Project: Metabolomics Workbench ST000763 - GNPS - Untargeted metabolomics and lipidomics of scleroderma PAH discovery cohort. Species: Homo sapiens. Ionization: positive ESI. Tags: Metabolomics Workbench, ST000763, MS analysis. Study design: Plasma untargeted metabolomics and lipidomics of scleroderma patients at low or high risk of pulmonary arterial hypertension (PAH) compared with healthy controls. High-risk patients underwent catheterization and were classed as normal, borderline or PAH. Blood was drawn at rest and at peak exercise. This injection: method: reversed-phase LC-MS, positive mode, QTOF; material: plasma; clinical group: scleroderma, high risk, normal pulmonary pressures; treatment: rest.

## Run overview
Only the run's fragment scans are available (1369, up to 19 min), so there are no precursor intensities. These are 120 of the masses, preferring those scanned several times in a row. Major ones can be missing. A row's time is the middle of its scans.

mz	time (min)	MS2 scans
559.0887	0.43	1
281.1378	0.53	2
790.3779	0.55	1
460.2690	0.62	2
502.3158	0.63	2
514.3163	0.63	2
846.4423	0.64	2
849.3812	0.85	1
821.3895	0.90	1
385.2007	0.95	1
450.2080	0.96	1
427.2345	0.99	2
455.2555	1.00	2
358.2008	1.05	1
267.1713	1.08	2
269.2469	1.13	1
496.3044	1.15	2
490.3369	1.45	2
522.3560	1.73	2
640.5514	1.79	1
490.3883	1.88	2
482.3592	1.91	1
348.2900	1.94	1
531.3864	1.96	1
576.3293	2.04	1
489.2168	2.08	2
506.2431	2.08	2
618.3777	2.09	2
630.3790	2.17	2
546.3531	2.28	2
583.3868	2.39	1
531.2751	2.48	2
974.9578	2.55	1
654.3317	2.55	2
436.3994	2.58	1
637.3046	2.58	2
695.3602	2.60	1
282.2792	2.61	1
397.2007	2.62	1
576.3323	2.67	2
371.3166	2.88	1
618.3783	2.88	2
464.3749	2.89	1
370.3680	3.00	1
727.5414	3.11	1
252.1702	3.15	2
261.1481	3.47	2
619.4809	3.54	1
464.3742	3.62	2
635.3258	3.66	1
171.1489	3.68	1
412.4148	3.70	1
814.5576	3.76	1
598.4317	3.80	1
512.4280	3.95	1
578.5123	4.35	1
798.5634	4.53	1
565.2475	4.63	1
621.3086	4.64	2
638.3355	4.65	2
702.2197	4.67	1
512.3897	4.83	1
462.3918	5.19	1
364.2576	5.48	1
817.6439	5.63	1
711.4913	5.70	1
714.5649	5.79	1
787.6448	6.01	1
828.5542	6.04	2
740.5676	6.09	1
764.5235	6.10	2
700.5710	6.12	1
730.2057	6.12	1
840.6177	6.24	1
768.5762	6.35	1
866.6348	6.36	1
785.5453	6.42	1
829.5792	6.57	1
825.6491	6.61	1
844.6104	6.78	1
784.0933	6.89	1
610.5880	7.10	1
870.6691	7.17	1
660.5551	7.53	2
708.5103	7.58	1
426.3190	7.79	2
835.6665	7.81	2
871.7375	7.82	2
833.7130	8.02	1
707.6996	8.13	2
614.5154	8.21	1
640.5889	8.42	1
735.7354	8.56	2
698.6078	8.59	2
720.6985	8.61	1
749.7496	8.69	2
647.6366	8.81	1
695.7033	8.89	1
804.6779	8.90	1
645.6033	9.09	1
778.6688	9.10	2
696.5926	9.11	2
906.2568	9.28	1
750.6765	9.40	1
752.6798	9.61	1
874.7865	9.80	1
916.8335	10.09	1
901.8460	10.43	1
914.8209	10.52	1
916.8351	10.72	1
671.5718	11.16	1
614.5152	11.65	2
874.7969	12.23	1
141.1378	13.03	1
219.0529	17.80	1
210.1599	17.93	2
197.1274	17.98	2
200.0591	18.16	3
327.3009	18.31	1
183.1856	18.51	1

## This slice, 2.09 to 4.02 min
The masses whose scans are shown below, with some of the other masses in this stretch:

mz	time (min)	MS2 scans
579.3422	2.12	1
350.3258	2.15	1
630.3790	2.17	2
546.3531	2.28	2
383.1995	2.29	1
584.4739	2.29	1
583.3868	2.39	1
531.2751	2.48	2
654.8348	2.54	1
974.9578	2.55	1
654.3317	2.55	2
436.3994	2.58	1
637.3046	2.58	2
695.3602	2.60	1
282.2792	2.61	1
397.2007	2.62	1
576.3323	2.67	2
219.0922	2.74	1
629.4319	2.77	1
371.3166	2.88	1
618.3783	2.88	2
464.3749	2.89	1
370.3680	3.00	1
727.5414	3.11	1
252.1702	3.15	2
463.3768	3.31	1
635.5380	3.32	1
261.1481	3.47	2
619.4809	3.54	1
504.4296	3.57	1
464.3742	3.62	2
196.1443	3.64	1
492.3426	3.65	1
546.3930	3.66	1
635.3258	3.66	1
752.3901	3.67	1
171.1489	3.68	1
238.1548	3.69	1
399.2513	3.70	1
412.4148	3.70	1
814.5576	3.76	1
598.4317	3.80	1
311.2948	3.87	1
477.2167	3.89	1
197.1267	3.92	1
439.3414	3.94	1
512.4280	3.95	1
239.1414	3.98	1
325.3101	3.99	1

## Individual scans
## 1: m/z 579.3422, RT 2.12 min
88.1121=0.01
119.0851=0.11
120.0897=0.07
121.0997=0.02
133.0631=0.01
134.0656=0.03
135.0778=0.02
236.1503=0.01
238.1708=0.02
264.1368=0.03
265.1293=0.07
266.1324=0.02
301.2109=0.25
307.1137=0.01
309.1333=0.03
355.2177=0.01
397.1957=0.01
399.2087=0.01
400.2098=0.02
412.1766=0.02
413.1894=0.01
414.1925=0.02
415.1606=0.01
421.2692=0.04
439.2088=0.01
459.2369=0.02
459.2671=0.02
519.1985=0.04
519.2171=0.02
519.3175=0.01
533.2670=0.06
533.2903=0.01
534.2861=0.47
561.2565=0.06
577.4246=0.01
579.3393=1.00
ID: Losses from the precursor: C2H7N to 534.2861. Low-mass fragments fit 119.0851 C9H11+. No confident formula. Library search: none.

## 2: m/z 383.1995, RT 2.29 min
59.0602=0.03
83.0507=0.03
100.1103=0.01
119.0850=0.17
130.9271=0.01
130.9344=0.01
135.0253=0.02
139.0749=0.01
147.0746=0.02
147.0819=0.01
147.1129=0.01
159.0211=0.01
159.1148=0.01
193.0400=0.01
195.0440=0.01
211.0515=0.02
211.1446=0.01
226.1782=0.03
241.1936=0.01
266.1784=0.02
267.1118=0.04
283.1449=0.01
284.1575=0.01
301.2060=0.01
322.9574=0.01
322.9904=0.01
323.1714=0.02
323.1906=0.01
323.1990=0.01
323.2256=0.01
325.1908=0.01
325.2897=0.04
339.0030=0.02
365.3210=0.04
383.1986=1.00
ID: Low-mass fragments fit 147.1129 C6H15N2O2+, 119.0850 C9H11+, 59.0602 C2H7N2+. No confident formula. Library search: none.

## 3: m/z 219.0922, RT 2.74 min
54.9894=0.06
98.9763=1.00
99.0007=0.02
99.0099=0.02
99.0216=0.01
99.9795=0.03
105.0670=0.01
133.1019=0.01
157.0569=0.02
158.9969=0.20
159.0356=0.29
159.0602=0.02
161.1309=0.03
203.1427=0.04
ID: Reads as metal adduct ion.

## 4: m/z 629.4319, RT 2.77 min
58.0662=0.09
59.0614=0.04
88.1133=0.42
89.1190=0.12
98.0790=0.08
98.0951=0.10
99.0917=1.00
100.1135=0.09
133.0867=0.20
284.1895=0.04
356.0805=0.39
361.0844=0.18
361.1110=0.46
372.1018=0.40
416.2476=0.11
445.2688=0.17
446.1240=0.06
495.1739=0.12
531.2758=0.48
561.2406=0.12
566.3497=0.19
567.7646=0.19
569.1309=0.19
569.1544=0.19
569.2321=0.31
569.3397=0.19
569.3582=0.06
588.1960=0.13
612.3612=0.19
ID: Low-mass fragments fit 133.0867 C6H13O3+, 99.0917 C5H11N2+. No confident formula. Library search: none.

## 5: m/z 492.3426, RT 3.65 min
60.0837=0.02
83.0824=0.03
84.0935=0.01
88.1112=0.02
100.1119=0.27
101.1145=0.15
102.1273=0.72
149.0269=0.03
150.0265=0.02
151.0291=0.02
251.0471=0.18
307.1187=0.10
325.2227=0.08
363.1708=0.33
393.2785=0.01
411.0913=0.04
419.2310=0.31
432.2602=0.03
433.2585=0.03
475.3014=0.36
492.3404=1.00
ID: Low-mass fragments fit 102.1273 C6H16N+, 100.1119 C6H14N+. No confident formula. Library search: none.

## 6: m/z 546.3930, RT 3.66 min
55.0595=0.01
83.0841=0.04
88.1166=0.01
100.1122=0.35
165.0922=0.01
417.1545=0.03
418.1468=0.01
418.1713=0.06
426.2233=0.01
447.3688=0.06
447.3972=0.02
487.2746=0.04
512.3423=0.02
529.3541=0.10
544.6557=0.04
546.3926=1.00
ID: Low-mass fragments fit 100.1122 C6H14N+. Formula candidates: C29H57NO6P+ 0.37; C36H52NO3+ 0.13. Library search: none.

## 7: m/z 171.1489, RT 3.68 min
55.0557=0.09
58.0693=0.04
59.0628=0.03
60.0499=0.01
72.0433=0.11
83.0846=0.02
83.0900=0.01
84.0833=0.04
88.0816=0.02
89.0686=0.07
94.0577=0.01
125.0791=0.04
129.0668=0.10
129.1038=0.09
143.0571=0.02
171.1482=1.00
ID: The ion is C9H19N2O+. A better scan would help confirm this.

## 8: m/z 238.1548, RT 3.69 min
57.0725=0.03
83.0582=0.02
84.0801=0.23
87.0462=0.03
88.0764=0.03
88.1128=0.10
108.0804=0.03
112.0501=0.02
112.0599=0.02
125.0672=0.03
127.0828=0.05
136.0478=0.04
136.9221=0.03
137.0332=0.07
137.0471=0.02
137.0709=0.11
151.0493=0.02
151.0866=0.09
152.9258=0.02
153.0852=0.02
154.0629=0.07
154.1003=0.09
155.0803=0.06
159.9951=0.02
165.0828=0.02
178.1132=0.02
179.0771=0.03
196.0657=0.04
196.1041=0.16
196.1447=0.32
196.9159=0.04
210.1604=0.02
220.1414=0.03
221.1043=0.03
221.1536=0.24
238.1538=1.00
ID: Tentative composition C12H20N3O2+. Another ion of the same compound would help confirm this.
Peak assignments: 238.1538: C12H20N3O2+ (precursor) | 221.1536: C12H19N3O+• | 210.1604: C11H20N3O+ loss of CO | 196.1447: C10H18N3O+ loss of C2H2O | 151.0866: C8H11N2O+ loss of C4H9NO | 137.0709: C7H9N2O+ | 112.0501: C4H6N3O+ | 108.0804: C7H10N+ | 88.1128: C5H14N+ | 88.0764: C4H10NO+ | 84.0801: C5H10N+

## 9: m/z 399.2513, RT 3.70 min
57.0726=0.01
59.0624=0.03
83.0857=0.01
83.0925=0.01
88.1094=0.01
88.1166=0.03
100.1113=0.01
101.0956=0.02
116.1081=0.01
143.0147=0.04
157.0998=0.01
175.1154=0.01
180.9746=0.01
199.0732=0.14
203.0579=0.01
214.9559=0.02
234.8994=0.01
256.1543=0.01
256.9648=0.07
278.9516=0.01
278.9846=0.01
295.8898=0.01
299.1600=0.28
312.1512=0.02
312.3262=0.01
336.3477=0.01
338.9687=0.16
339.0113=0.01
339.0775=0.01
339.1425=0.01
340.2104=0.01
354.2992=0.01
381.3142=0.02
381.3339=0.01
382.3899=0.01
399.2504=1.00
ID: The ion is C18H40O7P+. A better scan would help confirm this.

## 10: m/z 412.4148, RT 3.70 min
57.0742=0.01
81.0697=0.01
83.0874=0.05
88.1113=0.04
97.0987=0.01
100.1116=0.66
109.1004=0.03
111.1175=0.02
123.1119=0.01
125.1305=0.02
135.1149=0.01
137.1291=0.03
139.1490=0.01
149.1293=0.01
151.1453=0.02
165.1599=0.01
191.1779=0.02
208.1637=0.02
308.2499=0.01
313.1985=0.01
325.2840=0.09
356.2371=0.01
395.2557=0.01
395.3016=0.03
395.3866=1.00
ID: Likely formula C26H53NO2 ([M+H]+, ion C26H54NO2+).
Possible structures for C26H53NO2 [M+H]+ (probability): N-(1-hydroxyhexan-2-yl)icosanamide, CCCCCCCCCCCCCCCCCCCC(=O)NC(CO)CCCC (11%) | 2-aminoethyl tetracosanoate, CCCCCCCCCCCCCCCCCCCCCCCC(=O)OCCN (4%) | CCCCCCCCCCCCCCCCCCCC(=O)NCCCCCCO (in silico) (4%) | other (81%)
Peak assignments: 395.3866: C26H51O2+ loss of NH3 | 100.1116: C6H14N+ | 88.1113: C5H14N+

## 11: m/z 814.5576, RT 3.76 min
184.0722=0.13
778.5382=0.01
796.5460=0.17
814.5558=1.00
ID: Tentative composition C44H81NO10P+. Class: Glycerophospholipids.
Peak assignments: 814.5558: C44H81NO10P+ (precursor) | 796.5460: C44H79NO9P+ loss of H2O

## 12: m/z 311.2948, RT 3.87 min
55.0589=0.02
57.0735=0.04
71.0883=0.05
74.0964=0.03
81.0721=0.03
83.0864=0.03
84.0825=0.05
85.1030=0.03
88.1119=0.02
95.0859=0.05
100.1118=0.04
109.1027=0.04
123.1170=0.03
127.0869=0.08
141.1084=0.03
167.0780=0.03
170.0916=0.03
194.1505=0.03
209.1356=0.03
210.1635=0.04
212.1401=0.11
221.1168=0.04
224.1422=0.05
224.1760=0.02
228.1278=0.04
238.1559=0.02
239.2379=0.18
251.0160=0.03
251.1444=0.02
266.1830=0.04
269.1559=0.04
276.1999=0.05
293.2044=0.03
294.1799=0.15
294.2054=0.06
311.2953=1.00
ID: Low-mass fragments fit 123.1170 C9H15+, 100.1118 C6H14N+, 95.0859 C7H11+, 88.1119 C5H14N+, 83.0864 C6H11+, 74.0964 C4H12N+. No confident formula. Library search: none.

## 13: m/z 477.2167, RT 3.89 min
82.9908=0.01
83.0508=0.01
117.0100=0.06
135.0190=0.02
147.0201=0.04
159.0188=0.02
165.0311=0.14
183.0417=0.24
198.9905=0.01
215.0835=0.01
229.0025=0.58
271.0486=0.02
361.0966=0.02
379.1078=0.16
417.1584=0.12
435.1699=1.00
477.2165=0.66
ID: Tentative composition C22H39O7P2+.
Peak assignments: 477.2165: C22H39O7P2+ (precursor) | 435.1699: C19H33O7P2+ loss of C3H6 | 417.1584: C19H31O6P2+ loss of C3H8O | 379.1078: C15H25O7P2+ loss of C7H14 | 229.0025: C5H11O6P2+ | 165.0311: C5H10O4P+ | 147.0201: C5H8O3P+

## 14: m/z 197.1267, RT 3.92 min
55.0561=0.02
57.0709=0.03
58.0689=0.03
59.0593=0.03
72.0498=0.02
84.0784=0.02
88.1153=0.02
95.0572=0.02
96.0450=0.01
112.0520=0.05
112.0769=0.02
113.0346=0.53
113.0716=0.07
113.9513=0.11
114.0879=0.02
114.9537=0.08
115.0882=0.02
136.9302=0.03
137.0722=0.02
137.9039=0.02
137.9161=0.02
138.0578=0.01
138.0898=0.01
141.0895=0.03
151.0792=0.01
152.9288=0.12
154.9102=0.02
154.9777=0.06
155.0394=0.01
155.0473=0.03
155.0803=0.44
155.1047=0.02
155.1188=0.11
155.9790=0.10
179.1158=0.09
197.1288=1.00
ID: Losses from the precursor: H2O to 179.1158, C3H6 to 155.0803. Low-mass fragments fit 155.1188 C8H15N2O+, 113.0346 C4H5N2O2+. No confident formula. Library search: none.

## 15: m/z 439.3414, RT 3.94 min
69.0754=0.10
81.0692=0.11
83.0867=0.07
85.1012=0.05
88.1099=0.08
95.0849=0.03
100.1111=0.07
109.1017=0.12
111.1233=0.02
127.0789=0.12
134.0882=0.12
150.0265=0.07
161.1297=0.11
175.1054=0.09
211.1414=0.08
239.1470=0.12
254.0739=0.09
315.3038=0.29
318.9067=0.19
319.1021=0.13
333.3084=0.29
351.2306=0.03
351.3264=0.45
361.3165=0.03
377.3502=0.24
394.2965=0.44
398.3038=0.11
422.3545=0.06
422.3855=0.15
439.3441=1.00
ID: The ion is C26H47O5+. A better scan would help confirm this.

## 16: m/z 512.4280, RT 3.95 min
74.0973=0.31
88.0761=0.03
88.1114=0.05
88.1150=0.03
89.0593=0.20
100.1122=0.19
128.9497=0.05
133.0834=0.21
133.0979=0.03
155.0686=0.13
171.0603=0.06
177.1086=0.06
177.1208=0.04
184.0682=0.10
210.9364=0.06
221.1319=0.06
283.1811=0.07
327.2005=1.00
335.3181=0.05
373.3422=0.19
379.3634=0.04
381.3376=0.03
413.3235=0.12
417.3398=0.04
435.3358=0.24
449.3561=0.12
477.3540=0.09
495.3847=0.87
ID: Low-mass fragments fit 100.1122 C6H14N+, 89.0593 C4H9O2+, 88.1114 C5H14N+, 74.0973 C4H12N+. No confident formula. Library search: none.

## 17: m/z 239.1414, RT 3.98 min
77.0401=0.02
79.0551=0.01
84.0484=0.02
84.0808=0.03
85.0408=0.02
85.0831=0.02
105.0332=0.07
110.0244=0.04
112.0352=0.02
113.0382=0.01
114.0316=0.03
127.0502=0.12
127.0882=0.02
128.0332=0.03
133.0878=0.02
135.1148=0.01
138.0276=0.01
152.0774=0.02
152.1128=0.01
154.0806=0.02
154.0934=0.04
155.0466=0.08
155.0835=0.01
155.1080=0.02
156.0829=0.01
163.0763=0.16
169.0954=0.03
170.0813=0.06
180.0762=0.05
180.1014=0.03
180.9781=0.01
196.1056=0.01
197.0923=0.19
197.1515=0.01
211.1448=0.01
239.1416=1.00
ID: Low-mass fragments fit 113.0382 C9H5+, 110.0244 C5H4NO2+. No confident formula. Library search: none.

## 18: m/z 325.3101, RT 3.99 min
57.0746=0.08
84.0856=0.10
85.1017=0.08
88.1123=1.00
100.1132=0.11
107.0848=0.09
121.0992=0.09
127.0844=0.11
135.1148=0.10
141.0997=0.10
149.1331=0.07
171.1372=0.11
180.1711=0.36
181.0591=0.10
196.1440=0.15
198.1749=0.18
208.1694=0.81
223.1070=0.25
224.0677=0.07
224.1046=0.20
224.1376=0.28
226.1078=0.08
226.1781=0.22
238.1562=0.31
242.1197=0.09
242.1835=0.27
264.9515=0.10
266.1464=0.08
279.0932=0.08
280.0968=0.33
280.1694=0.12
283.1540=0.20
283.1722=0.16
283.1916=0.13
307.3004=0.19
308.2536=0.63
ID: Tentative composition C21H41O2+. A better scan would help confirm this.

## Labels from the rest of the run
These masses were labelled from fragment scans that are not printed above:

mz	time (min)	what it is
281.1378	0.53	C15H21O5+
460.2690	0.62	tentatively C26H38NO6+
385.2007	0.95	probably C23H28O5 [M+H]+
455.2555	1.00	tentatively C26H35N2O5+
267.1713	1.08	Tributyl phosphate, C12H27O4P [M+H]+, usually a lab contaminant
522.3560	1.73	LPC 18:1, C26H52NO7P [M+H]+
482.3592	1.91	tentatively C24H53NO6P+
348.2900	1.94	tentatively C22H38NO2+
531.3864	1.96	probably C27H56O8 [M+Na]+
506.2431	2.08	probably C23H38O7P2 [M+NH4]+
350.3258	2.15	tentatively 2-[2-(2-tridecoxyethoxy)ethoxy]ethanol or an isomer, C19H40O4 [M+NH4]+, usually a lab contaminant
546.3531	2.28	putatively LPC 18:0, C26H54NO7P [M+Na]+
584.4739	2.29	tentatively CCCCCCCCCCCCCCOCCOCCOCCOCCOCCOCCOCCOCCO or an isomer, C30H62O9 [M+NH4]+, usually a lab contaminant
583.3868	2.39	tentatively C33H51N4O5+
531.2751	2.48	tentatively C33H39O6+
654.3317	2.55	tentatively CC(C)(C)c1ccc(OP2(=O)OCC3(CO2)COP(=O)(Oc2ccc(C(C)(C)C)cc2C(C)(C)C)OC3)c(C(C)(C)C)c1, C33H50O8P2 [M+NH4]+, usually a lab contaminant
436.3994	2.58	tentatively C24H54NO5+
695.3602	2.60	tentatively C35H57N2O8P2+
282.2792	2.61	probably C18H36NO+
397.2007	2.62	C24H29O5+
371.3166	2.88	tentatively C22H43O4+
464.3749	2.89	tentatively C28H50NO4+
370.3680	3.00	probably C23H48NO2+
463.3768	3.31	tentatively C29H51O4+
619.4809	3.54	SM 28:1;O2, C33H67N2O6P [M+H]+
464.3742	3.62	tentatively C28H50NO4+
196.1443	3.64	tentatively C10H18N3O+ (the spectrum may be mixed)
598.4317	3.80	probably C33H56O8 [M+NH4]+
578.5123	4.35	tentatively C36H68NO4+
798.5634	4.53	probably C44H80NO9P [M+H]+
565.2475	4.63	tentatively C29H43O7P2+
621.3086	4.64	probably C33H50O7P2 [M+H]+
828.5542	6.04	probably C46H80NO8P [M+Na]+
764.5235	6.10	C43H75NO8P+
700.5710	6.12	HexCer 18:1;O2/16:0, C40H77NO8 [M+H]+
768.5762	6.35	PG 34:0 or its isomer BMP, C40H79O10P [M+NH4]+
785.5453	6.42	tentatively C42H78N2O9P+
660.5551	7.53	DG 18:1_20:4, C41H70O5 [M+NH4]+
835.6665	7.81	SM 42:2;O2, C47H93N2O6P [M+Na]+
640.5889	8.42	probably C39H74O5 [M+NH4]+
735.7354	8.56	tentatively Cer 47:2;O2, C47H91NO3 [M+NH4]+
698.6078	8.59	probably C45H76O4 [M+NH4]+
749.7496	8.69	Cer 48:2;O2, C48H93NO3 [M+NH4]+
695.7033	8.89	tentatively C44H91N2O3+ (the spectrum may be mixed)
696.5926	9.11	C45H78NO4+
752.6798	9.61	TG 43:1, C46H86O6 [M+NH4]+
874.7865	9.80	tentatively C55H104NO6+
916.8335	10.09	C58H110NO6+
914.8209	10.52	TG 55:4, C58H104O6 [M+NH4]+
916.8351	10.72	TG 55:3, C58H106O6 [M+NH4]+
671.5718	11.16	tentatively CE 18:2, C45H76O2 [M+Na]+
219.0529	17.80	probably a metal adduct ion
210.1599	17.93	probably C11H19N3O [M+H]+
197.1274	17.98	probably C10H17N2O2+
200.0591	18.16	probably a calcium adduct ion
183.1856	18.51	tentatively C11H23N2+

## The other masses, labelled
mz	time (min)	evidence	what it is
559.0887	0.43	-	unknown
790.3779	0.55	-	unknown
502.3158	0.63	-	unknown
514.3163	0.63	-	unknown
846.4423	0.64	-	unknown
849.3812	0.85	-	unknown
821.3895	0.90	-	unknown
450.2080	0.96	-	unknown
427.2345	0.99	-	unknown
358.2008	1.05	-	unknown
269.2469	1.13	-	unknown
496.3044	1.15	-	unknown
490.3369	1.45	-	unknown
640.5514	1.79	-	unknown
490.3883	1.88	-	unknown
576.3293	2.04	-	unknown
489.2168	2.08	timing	probably [M+H]+ of the molecule that gives 506.2431 (C23H38O7P2)
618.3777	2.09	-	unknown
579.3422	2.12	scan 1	unknown
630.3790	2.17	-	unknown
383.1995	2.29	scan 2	unknown
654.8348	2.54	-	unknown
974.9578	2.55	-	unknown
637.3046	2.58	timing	probably [M+H]+ of the molecule that gives 654.3317 (C33H50O8P2), usually a lab contaminant
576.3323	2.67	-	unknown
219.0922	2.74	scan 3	probably a metal adduct ion
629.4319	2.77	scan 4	unknown
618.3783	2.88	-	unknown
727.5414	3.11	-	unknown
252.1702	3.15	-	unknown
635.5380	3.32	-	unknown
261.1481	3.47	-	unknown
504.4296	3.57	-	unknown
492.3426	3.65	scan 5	unknown
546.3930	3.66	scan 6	unknown
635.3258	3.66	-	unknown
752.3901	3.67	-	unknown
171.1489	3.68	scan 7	probably C9H19N2O+
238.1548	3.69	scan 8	tentatively C12H20N3O2+
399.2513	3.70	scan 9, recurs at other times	probably C18H40O7P+ (perhaps background, or a peak's tail)
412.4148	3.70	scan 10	probably C26H53NO2 [M+H]+
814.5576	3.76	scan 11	tentatively C44H81NO10P+
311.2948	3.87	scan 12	unknown
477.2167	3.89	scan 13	tentatively C22H39O7P2+
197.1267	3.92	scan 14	unknown
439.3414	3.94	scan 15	probably C26H47O5+
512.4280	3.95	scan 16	unknown
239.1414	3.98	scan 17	unknown
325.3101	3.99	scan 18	tentatively C21H41O2+
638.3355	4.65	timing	probably [M+NH4]+ of the molecule that gives 621.3086 (C33H50O7P2)
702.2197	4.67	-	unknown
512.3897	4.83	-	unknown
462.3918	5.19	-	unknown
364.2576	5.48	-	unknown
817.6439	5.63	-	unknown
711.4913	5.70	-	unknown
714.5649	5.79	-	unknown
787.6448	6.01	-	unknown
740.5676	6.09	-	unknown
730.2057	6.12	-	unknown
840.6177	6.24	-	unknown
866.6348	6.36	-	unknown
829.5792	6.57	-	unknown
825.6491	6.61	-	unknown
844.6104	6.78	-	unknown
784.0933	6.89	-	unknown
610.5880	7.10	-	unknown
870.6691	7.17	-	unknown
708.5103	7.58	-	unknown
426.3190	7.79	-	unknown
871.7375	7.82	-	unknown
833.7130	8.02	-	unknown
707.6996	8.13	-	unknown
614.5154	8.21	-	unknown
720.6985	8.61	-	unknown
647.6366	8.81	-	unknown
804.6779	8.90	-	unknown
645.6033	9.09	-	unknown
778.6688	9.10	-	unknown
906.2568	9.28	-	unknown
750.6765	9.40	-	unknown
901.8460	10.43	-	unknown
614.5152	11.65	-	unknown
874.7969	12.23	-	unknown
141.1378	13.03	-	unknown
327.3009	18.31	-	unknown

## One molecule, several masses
- At 2.08 min, 2 masses probably come from one molecule, C23H38O7P2: 506.2431 [M+NH4]+ and 489.2168 [M+H]+.
- At 2.55 min, 2 masses probably come from one molecule, tentatively CC(C)(C)c1ccc(OP2(=O)OCC3(CO2)COP(=O)(Oc2ccc(C(C)(C)C)cc2C(C)(C)C)OC3)c(C(C)(C)C)c1 (C33H50O8P2), usually a lab contaminant: 654.3317 [M+NH4]+ and 637.3046 [M+H]+.
- At 4.64 min, 2 masses probably come from one molecule, C33H50O7P2: 621.3086 [M+H]+ and 638.3355 [M+NH4]+.